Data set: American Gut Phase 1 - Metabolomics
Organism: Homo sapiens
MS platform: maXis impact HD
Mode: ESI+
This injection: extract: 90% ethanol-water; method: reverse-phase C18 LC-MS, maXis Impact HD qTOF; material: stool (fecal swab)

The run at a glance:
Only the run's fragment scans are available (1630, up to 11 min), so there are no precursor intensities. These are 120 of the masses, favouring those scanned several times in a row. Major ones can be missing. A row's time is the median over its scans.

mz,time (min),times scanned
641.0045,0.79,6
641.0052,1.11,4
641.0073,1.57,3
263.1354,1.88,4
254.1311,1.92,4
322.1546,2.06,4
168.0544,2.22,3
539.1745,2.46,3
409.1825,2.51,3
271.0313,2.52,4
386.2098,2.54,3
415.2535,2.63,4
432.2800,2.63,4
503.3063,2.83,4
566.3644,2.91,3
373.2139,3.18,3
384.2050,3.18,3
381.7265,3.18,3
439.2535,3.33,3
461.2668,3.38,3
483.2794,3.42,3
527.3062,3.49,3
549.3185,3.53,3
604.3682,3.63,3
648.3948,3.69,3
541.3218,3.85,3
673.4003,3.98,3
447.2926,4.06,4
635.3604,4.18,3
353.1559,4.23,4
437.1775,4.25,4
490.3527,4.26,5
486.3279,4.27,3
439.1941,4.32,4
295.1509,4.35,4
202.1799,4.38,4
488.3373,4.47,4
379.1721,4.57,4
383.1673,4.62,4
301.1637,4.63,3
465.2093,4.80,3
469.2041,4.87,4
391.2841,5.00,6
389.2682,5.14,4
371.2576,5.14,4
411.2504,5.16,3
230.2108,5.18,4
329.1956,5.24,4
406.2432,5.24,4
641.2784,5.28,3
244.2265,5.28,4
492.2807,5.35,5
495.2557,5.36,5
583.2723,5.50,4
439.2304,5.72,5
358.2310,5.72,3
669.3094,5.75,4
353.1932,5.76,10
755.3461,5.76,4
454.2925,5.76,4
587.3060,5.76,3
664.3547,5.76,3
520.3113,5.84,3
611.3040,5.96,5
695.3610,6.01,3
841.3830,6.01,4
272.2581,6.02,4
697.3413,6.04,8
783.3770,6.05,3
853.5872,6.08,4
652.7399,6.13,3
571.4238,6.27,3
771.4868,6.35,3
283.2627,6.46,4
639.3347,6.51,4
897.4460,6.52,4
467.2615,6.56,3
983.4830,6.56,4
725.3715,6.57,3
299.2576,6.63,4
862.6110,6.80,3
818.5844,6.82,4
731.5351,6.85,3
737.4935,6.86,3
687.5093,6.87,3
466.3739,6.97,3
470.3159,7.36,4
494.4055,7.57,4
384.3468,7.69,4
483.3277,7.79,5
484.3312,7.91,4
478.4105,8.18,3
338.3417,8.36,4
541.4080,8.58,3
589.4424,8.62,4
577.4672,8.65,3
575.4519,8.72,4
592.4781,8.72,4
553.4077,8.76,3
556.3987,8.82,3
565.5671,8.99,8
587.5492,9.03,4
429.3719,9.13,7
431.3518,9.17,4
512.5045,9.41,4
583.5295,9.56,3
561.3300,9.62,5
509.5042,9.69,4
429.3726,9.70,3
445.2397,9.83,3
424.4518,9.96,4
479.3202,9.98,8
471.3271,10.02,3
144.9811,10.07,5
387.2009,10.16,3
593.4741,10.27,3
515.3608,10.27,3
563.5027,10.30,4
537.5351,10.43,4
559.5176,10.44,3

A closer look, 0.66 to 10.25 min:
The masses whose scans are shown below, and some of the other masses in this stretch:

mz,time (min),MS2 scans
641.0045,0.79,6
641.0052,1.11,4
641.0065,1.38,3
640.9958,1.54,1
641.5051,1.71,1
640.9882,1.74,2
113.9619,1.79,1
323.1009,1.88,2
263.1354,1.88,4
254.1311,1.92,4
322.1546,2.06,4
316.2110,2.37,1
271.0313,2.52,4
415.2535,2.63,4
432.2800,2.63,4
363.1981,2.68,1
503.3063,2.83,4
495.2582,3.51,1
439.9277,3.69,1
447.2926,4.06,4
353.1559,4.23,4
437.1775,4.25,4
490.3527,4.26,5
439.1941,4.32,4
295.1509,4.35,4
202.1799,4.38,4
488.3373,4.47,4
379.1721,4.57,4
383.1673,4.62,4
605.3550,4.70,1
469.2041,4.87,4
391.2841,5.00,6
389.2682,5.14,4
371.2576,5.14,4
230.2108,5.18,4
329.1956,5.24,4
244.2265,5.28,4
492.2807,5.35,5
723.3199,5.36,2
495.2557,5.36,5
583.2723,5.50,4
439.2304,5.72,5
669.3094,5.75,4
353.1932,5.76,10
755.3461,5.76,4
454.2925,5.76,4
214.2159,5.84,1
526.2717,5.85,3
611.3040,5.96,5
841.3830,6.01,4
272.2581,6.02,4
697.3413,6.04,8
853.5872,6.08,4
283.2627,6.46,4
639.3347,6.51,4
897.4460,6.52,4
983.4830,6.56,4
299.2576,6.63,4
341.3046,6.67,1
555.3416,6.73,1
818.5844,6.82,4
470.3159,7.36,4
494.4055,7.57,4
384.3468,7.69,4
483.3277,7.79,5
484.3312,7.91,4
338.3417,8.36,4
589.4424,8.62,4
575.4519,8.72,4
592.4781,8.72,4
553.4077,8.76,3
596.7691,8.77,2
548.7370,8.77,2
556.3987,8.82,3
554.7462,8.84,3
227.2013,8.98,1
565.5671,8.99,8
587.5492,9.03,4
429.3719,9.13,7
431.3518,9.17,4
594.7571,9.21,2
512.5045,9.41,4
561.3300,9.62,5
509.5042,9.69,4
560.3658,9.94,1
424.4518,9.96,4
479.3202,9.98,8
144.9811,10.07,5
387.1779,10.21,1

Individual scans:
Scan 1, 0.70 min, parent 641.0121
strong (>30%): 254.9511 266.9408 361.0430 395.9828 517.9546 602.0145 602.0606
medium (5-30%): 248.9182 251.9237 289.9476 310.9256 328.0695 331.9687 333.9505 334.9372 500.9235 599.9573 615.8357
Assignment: Likely inorganic or metal-containing ion.

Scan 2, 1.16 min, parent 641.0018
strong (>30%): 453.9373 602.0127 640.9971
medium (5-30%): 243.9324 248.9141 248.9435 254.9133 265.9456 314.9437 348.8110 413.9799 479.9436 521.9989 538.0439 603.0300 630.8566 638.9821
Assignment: Likely inorganic or metal-containing ion.

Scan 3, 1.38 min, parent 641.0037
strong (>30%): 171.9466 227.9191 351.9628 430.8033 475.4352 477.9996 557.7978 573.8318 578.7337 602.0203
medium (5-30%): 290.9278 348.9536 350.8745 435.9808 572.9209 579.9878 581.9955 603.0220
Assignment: Likely inorganic or metal-containing ion.

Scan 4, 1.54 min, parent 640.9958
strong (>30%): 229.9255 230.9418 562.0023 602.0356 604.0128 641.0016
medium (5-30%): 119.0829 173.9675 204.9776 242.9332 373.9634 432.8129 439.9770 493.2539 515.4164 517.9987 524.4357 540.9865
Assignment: Likely inorganic or metal-containing ion.

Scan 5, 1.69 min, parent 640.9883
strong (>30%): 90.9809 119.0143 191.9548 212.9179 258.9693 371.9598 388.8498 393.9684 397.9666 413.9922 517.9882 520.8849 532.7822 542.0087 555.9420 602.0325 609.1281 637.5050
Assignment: Likely inorganic or metal-containing ion.

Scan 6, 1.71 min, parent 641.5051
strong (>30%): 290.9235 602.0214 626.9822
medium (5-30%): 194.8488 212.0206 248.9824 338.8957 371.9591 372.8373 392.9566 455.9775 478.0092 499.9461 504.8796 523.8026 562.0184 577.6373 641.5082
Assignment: Likely inorganic or metal-containing ion.

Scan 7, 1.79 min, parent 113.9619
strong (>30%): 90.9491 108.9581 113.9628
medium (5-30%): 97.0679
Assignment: Likely inorganic or metal-containing ion.

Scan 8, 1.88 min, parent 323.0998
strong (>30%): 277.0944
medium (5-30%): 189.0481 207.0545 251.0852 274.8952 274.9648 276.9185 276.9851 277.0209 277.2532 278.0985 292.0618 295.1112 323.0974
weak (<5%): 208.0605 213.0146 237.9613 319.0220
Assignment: Neutral losses: CH2O2 to 277.0944. [M+H]+ of C11H19N2O7P; best candidate, uncertain: CC(C)(C)c1onc(OCP(=O)(O)O)c1CC(N)C(=O)O. This scan alone may not settle the call.
Candidates for C11H19N2O7P [M+H]+, with the chance of each:
CC(C)(C)c1onc(OCP(=O)(O)O)c1CC(N)C(=O)O 0.60
none of these 0.40

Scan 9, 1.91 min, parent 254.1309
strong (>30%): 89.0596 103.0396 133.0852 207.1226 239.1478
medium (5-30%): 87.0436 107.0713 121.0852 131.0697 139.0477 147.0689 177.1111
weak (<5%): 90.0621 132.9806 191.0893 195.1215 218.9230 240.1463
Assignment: Not annotated.

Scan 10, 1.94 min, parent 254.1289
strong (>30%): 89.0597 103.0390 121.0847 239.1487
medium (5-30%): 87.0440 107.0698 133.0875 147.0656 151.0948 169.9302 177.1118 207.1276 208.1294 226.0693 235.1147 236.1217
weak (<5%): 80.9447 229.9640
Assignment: Unknown.

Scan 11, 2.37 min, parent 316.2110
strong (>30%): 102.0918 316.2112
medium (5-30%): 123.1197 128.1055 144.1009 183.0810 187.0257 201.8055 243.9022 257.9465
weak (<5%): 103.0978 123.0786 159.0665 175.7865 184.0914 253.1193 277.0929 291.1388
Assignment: Likely formula C16H29NO5 ([M+H]+, ion C16H30NO5+). This scan alone may not settle the call.
Candidates for C16H29NO5 [M+H]+, with the chance of each:
COC(=O)CCC(=O)OCCN1C(C)(C)CC(O)CC1(C)C 0.09
CC1(C)CC(OC(=O)CCCC(=O)O)CC(C)(C)N1CCO (in silico) 0.03
none of these 0.88

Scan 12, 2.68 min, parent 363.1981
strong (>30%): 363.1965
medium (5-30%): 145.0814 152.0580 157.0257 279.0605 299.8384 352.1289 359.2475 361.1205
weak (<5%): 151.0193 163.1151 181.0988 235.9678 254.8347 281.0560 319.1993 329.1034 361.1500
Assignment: Ion formula probably C15H32NaO8+. This ion alone may not settle the call.

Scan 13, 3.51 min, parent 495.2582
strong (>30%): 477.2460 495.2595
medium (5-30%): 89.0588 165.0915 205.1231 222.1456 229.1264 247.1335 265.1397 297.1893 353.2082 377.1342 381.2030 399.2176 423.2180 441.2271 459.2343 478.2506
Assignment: Neutral losses: H2O to 477.2460, 2 H2O to 459.2343, 3 H2O to 441.2271. Ion formula probably C26H39O9+.

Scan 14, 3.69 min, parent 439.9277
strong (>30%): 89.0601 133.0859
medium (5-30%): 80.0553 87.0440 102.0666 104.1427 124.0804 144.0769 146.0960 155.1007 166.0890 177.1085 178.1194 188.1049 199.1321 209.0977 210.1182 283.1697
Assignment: Small ions: 146.0960 C10H12N+, 133.0859 C6H13O3+, 89.0601 C4H9O2+, 87.0440 C4H7O2+.

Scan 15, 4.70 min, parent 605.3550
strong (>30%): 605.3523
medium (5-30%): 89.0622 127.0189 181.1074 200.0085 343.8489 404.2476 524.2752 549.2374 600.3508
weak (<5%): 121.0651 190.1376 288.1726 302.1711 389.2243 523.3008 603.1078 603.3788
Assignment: Ion formula probably C34H50N2NaO6+. This ion alone may not settle the call.

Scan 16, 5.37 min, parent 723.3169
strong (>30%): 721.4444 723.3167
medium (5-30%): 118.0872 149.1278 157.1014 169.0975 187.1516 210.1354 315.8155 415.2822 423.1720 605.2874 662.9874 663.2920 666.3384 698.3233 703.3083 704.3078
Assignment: Neutral losses: C2H4O2 to 663.2920. Ion formula probably C34H52NaO15+. This scan alone may not settle the call.

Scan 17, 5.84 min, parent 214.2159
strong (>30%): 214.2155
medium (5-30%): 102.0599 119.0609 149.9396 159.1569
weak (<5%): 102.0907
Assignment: Ion formula probably C13H28NO+. This scan alone may not settle the call.

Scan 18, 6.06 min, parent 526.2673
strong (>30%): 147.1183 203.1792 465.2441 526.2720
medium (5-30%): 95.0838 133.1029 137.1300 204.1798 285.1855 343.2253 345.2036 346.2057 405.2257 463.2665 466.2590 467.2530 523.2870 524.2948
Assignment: Unassigned.

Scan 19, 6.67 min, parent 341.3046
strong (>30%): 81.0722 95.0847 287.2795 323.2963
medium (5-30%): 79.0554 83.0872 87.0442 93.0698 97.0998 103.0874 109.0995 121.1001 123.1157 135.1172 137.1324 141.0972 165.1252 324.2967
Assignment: The ion is C21H41O3+. This scan alone may not settle the call.

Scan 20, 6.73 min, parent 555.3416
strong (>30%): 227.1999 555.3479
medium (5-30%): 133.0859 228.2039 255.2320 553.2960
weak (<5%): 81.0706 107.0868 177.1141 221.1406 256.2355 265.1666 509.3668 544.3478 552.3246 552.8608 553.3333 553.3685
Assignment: Ion formula probably C28H53NaO7P+. This ion alone may not settle the call.

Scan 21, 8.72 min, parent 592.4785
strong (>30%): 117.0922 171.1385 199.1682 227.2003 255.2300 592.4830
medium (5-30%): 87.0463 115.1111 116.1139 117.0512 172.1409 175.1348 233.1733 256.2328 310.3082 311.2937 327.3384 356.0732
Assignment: Ion formula probably C32H66NO8+. This scan alone may not settle the call.

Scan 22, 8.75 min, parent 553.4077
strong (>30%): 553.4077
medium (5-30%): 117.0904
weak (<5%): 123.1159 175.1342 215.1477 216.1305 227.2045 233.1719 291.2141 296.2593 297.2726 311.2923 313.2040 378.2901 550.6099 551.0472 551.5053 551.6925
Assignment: Ion formula probably C30H58NaO7+. This scan alone may not settle the call.

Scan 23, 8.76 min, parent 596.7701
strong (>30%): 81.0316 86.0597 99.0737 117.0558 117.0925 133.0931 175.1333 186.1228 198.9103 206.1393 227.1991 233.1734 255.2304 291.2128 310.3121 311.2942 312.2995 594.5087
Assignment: Small ions: 86.0597 C4H8NO+.

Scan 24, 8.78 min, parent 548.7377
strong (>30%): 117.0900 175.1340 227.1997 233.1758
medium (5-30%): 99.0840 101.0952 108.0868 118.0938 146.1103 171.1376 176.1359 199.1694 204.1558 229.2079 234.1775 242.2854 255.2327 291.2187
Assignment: No annotation.

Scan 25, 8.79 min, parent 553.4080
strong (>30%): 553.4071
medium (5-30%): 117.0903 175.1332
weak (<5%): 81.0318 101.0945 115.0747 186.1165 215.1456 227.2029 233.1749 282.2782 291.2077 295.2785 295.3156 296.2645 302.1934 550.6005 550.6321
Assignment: Ion formula probably C30H58NaO7+. This scan alone may not settle the call.

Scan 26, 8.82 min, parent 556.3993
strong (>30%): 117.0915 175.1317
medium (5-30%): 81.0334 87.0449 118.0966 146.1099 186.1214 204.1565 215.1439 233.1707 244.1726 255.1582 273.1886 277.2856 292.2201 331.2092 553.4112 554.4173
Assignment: Small ions: 117.0915 C6H13O2+, 87.0449 C4H7O2+.

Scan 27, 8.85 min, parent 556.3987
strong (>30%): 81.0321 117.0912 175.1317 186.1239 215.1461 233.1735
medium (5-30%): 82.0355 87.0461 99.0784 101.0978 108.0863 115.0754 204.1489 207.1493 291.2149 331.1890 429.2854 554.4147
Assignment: Small ions: 117.0912 C6H13O2+, 115.0754 C6H11O2+.

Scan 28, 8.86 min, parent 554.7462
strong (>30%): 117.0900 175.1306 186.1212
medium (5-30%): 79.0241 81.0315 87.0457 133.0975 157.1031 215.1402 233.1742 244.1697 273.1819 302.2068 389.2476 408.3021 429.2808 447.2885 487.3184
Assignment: Unassigned.

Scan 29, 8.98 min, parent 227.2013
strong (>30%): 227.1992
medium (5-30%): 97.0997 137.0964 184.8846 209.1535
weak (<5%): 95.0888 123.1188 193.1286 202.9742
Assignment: Ion formula probably C14H27O2+. This scan alone may not settle the call.

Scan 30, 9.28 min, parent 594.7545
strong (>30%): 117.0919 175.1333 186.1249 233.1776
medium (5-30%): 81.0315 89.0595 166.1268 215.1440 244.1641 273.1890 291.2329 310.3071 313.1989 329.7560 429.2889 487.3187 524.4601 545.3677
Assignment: Small ions: 89.0595 C4H9O2+.

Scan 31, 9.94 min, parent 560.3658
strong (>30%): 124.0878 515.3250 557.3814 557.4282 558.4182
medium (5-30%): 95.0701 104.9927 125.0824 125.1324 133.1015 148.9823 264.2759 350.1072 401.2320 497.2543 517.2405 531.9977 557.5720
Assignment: Small ions: 133.1015 C10H13+, 125.1324 C9H17+.

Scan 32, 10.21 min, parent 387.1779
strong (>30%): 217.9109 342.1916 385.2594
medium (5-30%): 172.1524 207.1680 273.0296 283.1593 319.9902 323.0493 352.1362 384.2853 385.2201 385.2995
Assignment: Ion formula probably C20H28NaO6+.

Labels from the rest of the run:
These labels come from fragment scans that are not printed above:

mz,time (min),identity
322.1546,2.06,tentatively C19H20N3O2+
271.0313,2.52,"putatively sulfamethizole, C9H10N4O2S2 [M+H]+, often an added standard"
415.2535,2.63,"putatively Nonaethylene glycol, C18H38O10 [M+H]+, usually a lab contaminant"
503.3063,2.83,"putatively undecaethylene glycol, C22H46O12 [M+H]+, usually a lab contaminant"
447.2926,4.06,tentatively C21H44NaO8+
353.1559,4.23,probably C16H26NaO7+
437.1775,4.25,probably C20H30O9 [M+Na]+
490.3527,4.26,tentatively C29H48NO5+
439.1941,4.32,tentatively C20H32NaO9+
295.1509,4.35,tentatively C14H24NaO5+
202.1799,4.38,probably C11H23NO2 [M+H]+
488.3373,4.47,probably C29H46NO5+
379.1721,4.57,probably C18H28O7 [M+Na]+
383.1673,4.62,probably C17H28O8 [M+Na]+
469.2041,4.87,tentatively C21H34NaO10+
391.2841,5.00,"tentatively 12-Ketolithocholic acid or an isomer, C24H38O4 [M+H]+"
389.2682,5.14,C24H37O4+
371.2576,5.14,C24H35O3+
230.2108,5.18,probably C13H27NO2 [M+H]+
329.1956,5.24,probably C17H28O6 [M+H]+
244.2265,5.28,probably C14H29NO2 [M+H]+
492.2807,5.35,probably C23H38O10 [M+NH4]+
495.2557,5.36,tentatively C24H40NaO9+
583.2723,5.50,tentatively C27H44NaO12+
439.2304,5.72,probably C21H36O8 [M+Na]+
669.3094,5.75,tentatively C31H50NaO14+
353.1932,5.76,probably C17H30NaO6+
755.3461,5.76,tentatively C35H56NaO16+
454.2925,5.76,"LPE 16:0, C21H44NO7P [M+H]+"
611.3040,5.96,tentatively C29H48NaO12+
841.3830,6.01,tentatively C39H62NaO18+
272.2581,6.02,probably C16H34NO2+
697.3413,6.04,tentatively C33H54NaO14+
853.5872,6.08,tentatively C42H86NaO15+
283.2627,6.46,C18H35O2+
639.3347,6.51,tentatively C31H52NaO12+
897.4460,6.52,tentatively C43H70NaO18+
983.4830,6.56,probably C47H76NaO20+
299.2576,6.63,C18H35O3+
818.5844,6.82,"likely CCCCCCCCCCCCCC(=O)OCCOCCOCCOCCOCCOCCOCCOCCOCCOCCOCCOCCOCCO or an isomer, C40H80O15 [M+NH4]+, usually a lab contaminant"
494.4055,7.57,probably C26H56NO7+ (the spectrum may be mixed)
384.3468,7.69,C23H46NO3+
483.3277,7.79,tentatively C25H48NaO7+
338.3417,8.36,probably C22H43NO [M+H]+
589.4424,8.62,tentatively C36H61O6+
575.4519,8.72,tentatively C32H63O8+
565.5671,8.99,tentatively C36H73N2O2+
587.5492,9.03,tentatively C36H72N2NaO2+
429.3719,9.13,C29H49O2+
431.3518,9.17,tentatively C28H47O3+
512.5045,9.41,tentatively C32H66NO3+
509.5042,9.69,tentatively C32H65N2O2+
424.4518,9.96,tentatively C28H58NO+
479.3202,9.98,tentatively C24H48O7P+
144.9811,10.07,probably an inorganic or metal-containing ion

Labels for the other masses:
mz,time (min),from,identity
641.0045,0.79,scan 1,probably an inorganic or metal-containing ion
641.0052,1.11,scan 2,probably an inorganic or metal-containing ion
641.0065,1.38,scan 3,probably an inorganic or metal-containing ion
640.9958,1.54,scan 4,probably an inorganic or metal-containing ion
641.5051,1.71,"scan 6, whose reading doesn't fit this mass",unknown
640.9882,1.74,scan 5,probably an inorganic or metal-containing ion
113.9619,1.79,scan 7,probably an inorganic or metal-containing ion
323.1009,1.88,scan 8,"tentatively CC(C)(C)c1onc(OCP(=O)(O)O)c1CC(N)C(=O)O, C11H19N2O7P [M+H]+"
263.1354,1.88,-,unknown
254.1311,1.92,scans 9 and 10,unknown
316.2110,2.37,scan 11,probably C16H29NO5 [M+H]+
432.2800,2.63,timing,"probably [M+NH4]+ of the molecule that gives 415.2535 (putatively Nonaethylene glycol), usually a lab contaminant"
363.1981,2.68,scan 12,tentatively C15H32NaO8+
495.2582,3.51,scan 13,tentatively C26H39O9+
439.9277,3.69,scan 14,unknown
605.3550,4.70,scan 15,tentatively C34H50N2NaO6+
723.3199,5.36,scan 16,tentatively C34H52NaO15+
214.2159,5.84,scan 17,tentatively C13H28NO+
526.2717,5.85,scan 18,unknown
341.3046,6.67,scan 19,probably C21H41O3+
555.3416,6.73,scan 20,"tentatively C28H53NaO7P+, in a PEG-type series, so probably a contaminant"
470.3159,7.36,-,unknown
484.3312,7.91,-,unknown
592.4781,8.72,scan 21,tentatively C32H66NO8+
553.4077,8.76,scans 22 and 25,tentatively C30H58NaO7+
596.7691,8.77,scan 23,unknown
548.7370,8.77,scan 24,unknown
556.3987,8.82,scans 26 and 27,unknown
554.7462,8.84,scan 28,unknown
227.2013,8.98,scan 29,tentatively C14H27O2+
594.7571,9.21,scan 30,unknown
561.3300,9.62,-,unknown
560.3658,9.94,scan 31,unknown
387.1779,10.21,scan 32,tentatively C20H28NaO6+

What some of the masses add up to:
- At 2.63 min, 2 masses probably come from one molecule, putatively Nonaethylene glycol (C18H38O10), usually a lab contaminant: 415.2535 [M+H]+ and 432.2800 [M+NH4]+.